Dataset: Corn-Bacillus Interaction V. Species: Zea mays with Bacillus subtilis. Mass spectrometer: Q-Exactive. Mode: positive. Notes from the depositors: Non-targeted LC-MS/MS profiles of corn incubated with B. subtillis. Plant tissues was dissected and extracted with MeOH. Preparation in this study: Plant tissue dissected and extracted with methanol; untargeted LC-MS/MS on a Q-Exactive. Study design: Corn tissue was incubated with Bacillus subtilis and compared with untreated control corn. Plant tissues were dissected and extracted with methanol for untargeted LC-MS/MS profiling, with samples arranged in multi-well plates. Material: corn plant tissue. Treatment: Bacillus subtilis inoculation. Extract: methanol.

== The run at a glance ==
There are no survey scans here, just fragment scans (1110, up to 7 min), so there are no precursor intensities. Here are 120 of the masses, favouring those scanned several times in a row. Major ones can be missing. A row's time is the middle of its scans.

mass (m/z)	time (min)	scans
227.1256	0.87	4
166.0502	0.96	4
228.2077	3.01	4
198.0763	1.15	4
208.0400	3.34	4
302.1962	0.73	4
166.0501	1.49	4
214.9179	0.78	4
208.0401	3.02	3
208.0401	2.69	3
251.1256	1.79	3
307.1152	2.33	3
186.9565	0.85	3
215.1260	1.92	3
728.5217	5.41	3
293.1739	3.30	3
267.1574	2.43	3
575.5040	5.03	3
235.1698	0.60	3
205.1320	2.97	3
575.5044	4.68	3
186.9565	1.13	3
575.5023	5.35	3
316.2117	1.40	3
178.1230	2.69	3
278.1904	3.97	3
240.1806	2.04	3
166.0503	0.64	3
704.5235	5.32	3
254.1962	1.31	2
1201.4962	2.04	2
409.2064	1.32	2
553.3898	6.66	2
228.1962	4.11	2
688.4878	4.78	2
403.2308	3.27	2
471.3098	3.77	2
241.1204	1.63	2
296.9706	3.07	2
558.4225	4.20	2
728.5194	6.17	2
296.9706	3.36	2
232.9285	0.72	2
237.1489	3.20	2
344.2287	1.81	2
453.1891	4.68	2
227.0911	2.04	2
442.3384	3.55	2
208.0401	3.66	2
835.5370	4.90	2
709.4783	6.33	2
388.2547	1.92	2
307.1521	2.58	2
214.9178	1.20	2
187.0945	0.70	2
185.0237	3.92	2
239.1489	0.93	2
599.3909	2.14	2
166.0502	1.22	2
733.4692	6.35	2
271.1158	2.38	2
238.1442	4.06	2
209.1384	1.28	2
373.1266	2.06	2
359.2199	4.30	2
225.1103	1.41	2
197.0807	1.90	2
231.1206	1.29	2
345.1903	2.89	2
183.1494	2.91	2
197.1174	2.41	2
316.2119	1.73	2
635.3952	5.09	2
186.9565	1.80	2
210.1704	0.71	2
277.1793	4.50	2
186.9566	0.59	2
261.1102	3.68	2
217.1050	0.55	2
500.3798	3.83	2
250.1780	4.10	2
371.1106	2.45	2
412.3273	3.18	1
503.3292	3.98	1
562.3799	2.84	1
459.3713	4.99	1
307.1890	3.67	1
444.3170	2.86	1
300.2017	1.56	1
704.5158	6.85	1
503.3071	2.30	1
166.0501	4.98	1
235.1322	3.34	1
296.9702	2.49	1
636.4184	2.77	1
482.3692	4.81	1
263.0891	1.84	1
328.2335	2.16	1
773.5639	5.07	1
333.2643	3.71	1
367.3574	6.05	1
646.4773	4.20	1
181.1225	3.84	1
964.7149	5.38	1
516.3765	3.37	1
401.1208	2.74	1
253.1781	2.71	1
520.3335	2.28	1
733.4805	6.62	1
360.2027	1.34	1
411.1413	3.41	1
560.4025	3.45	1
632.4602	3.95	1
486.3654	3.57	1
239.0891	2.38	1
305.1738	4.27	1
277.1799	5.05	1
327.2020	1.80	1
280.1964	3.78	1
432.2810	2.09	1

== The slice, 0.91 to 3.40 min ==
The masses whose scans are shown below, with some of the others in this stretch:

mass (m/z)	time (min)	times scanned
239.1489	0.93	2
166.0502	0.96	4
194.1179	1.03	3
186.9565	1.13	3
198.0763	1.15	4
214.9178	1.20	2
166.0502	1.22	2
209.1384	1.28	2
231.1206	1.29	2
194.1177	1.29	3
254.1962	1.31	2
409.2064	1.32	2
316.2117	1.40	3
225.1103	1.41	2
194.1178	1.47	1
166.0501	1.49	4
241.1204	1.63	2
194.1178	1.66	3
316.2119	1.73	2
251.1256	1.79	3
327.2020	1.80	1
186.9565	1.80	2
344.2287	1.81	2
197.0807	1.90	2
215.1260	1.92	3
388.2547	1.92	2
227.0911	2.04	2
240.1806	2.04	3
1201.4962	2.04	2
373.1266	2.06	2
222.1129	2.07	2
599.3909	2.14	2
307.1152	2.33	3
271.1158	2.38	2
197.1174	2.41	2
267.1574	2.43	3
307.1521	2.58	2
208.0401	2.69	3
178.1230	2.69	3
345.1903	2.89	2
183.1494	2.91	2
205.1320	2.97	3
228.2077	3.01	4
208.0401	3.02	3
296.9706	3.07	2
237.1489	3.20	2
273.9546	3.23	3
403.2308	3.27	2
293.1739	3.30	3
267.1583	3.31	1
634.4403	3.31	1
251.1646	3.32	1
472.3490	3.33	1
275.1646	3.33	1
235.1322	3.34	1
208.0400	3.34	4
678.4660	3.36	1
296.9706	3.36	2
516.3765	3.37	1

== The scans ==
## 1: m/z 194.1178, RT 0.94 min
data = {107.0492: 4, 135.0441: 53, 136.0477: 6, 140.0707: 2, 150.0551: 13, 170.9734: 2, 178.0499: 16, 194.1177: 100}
Ion formula C11H16NO2+; adduct and structure open. Confidence 0.98.
Peak assignments:
  m/z 194.1177 C11H16NO2+ precursor
  m/z 150.0551 C8H8NO2+ (C3H8 lost)
  m/z 140.0707 C7H10NO2+ (C4H6 lost)
  m/z 135.0441 C8H7O2+ (C3H9N lost)
  m/z 107.0492 C7H7O+ (C4H9NO lost)

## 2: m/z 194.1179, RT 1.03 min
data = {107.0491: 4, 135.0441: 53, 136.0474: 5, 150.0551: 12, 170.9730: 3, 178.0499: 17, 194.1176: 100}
Ion formula C11H16NO2+; adduct and structure open. Confidence 0.98.
Peak assignments:
  m/z 194.1176 C11H16NO2+ precursor
  m/z 150.0551 C8H8NO2+ (C3H8 lost)
  m/z 135.0441 C8H7O2+ (C3H9N lost)
  m/z 107.0491 C7H7O+ (C4H9NO lost)

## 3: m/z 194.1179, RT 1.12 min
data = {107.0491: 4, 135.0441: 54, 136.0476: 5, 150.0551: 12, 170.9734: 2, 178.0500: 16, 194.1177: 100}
Ion formula C11H16NO2+; adduct and structure open. Confidence 0.98.
Peak assignments:
  m/z 194.1177 C11H16NO2+ precursor
  m/z 150.0551 C8H8NO2+ (C3H8 lost)
  m/z 135.0441 C8H7O2+ (C3H9N lost)
  m/z 107.0491 C7H7O+ (C4H9NO lost)

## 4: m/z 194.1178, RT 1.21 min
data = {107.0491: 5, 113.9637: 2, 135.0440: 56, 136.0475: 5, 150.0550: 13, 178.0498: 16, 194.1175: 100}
Ion formula C11H16NO2+; adduct and structure open. Confidence 0.98.
Peak assignments:
  m/z 194.1175 C11H16NO2+ precursor
  m/z 150.0550 C8H8NO2+ (C3H8 lost)
  m/z 135.0440 C8H7O2+ (C3H9N lost)
  m/z 107.0491 C7H7O+ (C4H9NO lost)

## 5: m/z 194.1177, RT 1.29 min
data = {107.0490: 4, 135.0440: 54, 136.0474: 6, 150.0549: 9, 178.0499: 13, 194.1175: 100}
Ion formula C11H16NO2+; adduct and structure open. Confidence 0.98.
Peak assignments:
  m/z 194.1175 C11H16NO2+ precursor
  m/z 150.0549 C8H8NO2+ (C3H8 lost)
  m/z 135.0440 C8H7O2+ (C3H9N lost)
  m/z 107.0490 C7H7O+ (C4H9NO lost)

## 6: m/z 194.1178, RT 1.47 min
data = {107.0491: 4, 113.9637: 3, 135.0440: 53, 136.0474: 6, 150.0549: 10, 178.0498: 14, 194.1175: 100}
Ion formula C11H16NO2+; adduct and structure open. Confidence 0.98.
Peak assignments:
  m/z 194.1175 C11H16NO2+ precursor
  m/z 150.0549 C8H8NO2+ (C3H8 lost)
  m/z 135.0440 C8H7O2+ (C3H9N lost)
  m/z 107.0491 C7H7O+ (C4H9NO lost)

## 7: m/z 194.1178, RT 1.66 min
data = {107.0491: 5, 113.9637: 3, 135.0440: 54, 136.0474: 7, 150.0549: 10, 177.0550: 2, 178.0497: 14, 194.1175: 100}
Ion formula C11H16NO2+; adduct and structure open. Confidence 0.98.
Peak assignments:
  m/z 194.1175 C11H16NO2+ precursor
  m/z 150.0549 C8H8NO2+ (C3H8 lost)
  m/z 135.0440 C8H7O2+ (C3H9N lost)
  m/z 107.0491 C7H7O+ (C4H9NO lost)

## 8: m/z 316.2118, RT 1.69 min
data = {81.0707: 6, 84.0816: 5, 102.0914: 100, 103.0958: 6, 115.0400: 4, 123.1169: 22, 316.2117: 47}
Ion C16H30NO5+, likely [M+H]+ of C16H29NO5; structure open. Confidence 0.91. Likely class: Fatty Acyls.
Peak assignments:
  m/z 316.2117 C16H30NO5+ precursor
  m/z 123.1169 C9H15+
  m/z 102.0914 C5H12NO+
  m/z 84.0816 C5H10N+
  m/z 81.0707 C6H9+
Possible structures for C16H29NO5 [M+H]+ (probability):
  COC(=O)CCC(=O)OCCN1C(C)(C)CC(O)CC1(C)C 11%
  CC1(C)CC(OC(=O)CCCC(=O)O)CC(C)(C)N1CCO (in silico) 3%
  COC(=O)CCC(=O)OC1CC(C)(C)N(CCO)C(C)(C)C1 (in silico) 3%
  something else 83%

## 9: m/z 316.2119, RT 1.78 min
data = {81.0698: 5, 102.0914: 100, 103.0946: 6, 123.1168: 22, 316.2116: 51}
Ion C16H30NO5+, likely [M+H]+ of C16H29NO5; structure open. Confidence 0.92. Likely class: Fatty Acyls.
Peak assignments:
  m/z 316.2116 C16H30NO5+ precursor
  m/z 123.1168 C9H15+
  m/z 102.0914 C5H12NO+
  m/z 81.0698 C6H9+
Possible structures for C16H29NO5 [M+H]+ (probability):
  COC(=O)CCC(=O)OCCN1C(C)(C)CC(O)CC1(C)C 11%
  CC1(C)CC(OC(=O)CCCC(=O)O)CC(C)(C)N1CCO (in silico) 3%
  COC(=O)CCC(=O)OC1CC(C)(C)N(CCO)C(C)(C)C1 (in silico) 3%
  something else 83%

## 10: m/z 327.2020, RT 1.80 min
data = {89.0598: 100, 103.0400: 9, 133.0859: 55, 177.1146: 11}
Best structure, with high confidence: heptaethylene glycol, OCCOCCOCCOCCOCCOCCOCCO (C14H30O8, [M+H]+). Confidence 0.92. Likely class: Organooxygen compounds. This scan alone may not settle the call.
Peak assignments:
  m/z 133.0859 C6H13O3+ (piece *CCOCCOCCO)
  m/z 89.0598 C4H9O2+ (piece *CCOCCO)
Possible structures for C14H30O8 [M+H]+ (probability):
  heptaethylene glycol, OCCOCCOCCOCCOCCOCCOCCO 92%
  something else 8%

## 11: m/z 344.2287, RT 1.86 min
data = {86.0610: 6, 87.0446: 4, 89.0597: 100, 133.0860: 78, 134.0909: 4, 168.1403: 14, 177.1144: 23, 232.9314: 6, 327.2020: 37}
Appears at about the same time as scan 10, and the two masses fit one molecule, C14H30O8, as [M+H]+ there and [M+NH4]+ here. So this ion is probably C14H34NO8+.
Peak assignments:
  m/z 327.2020 C14H31O8+ (NH3 lost)
  m/z 177.1144 C11H15NO+•
  m/z 133.0860 C6H13O3+
  m/z 89.0597 C4H9O2+
  m/z 87.0446 C4H7O2+

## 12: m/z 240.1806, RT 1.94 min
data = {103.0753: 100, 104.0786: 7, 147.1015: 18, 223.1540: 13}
Best structure, with high confidence: Tetraglyme, COCCOCCOCCOCCOC (C10H22O5, [M+NH4]+). Confidence 0.97. Likely class: Organooxygen compounds.
Peak assignments:
  m/z 223.1540 C10H23O5+ (NH3 lost)
  m/z 147.1015 C7H15O3+ (piece *CCOCCOCCOC)
  m/z 103.0753 C5H11O2+ (piece *CCOCCOC)
Possible structures for C10H22O5 [M+NH4]+ (probability):
  Tetraglyme, COCCOCCOCCOCCOC 97%
  something else 3%

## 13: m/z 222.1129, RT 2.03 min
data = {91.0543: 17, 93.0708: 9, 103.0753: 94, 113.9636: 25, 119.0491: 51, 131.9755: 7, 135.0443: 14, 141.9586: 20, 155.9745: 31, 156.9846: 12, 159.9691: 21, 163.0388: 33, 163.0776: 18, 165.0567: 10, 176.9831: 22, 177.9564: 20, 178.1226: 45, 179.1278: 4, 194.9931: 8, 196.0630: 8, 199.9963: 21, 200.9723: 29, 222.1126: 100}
Ion C12H16NO3+, likely [M+H]+ of C12H15NO3; structure open. Confidence 0.90.
Peak assignments:
  m/z 222.1126 C12H16NO3+ precursor
  m/z 178.1226 C11H16NO+ (CO2 lost)
  m/z 163.0388 C9H7O3+ (C3H9N lost)
  m/z 135.0443 C8H7O2+ (C4H9NO lost)
  m/z 119.0491 C8H7O+
  m/z 103.0753 C5H11O2+
  m/z 93.0708 C7H9+
  m/z 91.0543 C7H7+

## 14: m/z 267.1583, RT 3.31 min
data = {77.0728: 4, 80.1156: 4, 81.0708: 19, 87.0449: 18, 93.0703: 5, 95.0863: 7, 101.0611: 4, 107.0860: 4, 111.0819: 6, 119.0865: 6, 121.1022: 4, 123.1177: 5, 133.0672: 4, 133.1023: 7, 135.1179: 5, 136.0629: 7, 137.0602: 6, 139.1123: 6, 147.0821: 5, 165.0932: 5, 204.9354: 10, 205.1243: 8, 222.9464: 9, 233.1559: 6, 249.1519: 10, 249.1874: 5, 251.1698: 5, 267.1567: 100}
Fragments with one fitting formula: 139.1123 C9H15O+, 137.0602 C8H9O2+, 107.0860 C8H11+, 95.0863 C7H11+, 93.0703 C7H9+.

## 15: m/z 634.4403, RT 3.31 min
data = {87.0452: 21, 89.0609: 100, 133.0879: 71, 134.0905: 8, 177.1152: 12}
Ion formula C29H64NO13+; adduct and structure open. This scan alone may not settle the call.

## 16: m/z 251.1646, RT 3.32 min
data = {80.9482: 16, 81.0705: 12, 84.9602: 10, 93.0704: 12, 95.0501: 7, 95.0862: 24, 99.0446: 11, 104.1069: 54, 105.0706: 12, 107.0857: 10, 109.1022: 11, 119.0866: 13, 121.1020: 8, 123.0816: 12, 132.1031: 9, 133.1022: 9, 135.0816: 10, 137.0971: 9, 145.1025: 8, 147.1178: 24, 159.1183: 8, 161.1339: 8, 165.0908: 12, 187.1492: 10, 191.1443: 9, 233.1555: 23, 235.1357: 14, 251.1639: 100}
Ion formula C15H23O3+; adduct and structure open. This scan alone may not settle the call.

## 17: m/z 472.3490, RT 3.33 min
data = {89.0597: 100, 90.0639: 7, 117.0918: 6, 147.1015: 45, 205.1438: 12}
Ion C22H50NO9+, likely [M+NH4]+ of C22H46O9; structure open. Confidence 0.77. Likely class: Organooxygen compounds.
Peak assignments:
  m/z 205.1438 C10H21O4+
  m/z 147.1015 C7H15O3+
  m/z 117.0918 C6H13O2+
  m/z 89.0597 C4H9O2+
Possible structures for C22H46O9 [M+NH4]+ (probability):
  CC(CO)OCC(C)OCC(C)OCC(C)OCC(C)OCC(C)OCCOCCO (in silico) 14%
  something else 86%

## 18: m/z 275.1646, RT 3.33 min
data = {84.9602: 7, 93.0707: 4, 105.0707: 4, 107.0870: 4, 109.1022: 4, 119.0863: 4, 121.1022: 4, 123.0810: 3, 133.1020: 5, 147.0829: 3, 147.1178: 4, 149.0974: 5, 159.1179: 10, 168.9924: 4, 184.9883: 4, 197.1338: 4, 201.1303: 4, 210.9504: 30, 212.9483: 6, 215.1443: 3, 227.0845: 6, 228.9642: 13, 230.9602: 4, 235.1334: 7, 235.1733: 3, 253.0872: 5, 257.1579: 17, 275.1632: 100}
Ion formula C17H23O3+; adduct and structure open. This scan alone may not settle the call.

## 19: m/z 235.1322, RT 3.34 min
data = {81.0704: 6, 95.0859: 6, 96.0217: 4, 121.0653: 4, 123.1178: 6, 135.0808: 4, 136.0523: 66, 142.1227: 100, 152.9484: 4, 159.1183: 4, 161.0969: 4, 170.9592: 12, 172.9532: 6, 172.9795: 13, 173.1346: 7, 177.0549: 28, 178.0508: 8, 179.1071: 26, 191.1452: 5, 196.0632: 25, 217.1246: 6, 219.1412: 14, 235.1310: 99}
Fragments with one fitting formula: 142.1227 C8H16NO+, 95.0859 C7H11+, 81.0704 C6H9+.

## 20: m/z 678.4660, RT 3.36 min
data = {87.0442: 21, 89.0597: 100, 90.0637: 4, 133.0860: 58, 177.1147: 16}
Ion C31H68NO14+, likely [M+NH4]+ of C31H64O14; structure open. Confidence 0.85. Likely class: Organooxygen compounds. This scan alone may not settle the call.
Peak assignments:
  m/z 177.1147 C11H15NO+•
  m/z 133.0860 C6H13O3+
  m/z 89.0597 C4H9O2+
  m/z 87.0442 C4H7O2+

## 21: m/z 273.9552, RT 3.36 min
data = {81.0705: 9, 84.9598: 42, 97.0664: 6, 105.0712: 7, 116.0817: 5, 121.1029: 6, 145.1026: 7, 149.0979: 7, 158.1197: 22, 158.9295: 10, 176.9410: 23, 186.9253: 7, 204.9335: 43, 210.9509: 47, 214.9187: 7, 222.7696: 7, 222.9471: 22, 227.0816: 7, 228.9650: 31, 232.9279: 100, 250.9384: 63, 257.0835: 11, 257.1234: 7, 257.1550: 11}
Reads as inorganic or metal-containing ion. Confidence 0.80.

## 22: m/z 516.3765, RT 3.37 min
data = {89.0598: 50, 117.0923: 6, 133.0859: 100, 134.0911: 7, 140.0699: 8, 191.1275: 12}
Ion formula probably C24H54NO10+. Confidence 0.75. Likely class: Organooxygen compounds.
Peak assignments:
  m/z 191.1275 C9H19O4+
  m/z 133.0859 C6H13O3+
  m/z 89.0598 C4H9O2+
Possible structures for C24H50O10 [M+NH4]+ (probability):
  CC(CO)OCC(C)OCC(C)OCC(C)OCC(C)OCC(C)OCCOCCOCCO (in silico) 15%
  something else 85%

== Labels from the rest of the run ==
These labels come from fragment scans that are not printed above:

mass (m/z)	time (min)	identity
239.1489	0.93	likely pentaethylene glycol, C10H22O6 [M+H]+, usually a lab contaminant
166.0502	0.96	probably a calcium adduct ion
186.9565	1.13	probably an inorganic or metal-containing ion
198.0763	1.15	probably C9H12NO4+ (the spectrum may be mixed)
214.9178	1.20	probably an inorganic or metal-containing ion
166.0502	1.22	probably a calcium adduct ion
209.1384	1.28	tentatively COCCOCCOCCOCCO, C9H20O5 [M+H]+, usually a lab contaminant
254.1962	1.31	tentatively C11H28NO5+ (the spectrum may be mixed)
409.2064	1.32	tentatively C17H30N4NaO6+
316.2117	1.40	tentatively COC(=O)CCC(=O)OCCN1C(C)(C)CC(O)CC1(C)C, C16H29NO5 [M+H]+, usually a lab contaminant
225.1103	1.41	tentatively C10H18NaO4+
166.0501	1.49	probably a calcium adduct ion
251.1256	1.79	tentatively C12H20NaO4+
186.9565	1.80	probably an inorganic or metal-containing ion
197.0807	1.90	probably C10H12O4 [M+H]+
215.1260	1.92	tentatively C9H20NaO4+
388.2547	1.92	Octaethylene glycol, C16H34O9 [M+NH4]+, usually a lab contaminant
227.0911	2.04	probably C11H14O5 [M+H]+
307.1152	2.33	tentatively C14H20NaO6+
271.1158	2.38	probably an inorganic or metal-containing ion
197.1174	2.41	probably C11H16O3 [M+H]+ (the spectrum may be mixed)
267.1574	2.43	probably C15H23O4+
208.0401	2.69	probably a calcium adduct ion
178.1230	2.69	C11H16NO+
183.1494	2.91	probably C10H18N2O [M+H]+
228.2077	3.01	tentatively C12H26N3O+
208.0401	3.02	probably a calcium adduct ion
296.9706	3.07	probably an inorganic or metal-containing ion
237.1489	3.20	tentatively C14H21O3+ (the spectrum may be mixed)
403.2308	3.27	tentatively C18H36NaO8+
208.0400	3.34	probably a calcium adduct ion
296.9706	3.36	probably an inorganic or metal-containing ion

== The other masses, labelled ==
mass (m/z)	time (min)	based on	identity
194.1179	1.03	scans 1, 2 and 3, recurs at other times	C11H16NO2+ (perhaps background, or a peak's tail)
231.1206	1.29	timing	probably [M+Na]+ of the molecule that gives 209.1384 (tentatively COCCOCCOCCOCCO), usually a lab contaminant
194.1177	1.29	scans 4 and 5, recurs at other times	C11H16NO2+ (perhaps background, or a peak's tail)
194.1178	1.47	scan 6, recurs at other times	C11H16NO2+ (perhaps background, or a peak's tail)
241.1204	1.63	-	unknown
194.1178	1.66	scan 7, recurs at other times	C11H16NO2+ (perhaps background, or a peak's tail)
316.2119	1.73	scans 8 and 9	probably C16H29NO5 [M+H]+
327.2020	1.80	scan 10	likely heptaethylene glycol, C14H30O8 [M+H]+, usually a lab contaminant
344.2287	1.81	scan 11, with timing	probably [M+NH4]+ of the molecule that gives 327.2020 (likely heptaethylene glycol), usually a lab contaminant
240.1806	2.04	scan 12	Tetraglyme, C10H22O5 [M+NH4]+, usually a lab contaminant
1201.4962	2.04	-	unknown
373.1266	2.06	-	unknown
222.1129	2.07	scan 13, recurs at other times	probably C12H15NO3 [M+H]+ (perhaps background, or a peak's tail)
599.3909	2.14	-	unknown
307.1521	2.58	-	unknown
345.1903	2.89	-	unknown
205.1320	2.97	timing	probably [M+Na]+ of the molecule that gives 183.1494 (C10H18N2O)
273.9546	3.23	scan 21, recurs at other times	probably an inorganic or metal-containing ion (perhaps background, or a peak's tail)
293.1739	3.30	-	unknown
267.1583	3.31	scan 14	unknown
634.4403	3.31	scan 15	probably C29H64NO13+, in a PEG-type series, so probably a contaminant
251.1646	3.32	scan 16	probably C15H23O3+
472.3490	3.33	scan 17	probably C22H46O9 [M+NH4]+, in a PEG-type series, so probably a contaminant
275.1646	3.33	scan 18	probably C17H23O3+
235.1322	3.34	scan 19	unknown
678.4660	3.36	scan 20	probably C31H64O14 [M+NH4]+, in a PEG-type series, so probably a contaminant
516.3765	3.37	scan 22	tentatively C24H54NO10+, in a PEG-type series, so probably a contaminant

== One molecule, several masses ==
- At 1.28 min, 2 masses probably come from one molecule, tentatively COCCOCCOCCOCCO (C9H20O5), usually a lab contaminant: 209.1384 [M+H]+ and 231.1206 [M+Na]+.
- At 1.80 min, 2 masses probably come from one molecule, likely heptaethylene glycol (C14H30O8), usually a lab contaminant: 327.2020 [M+H]+ and 344.2287 [M+NH4]+.
- At 2.91 min, 2 masses probably come from one molecule, C10H18N2O: 183.1494 [M+H]+ and 205.1320 [M+Na]+.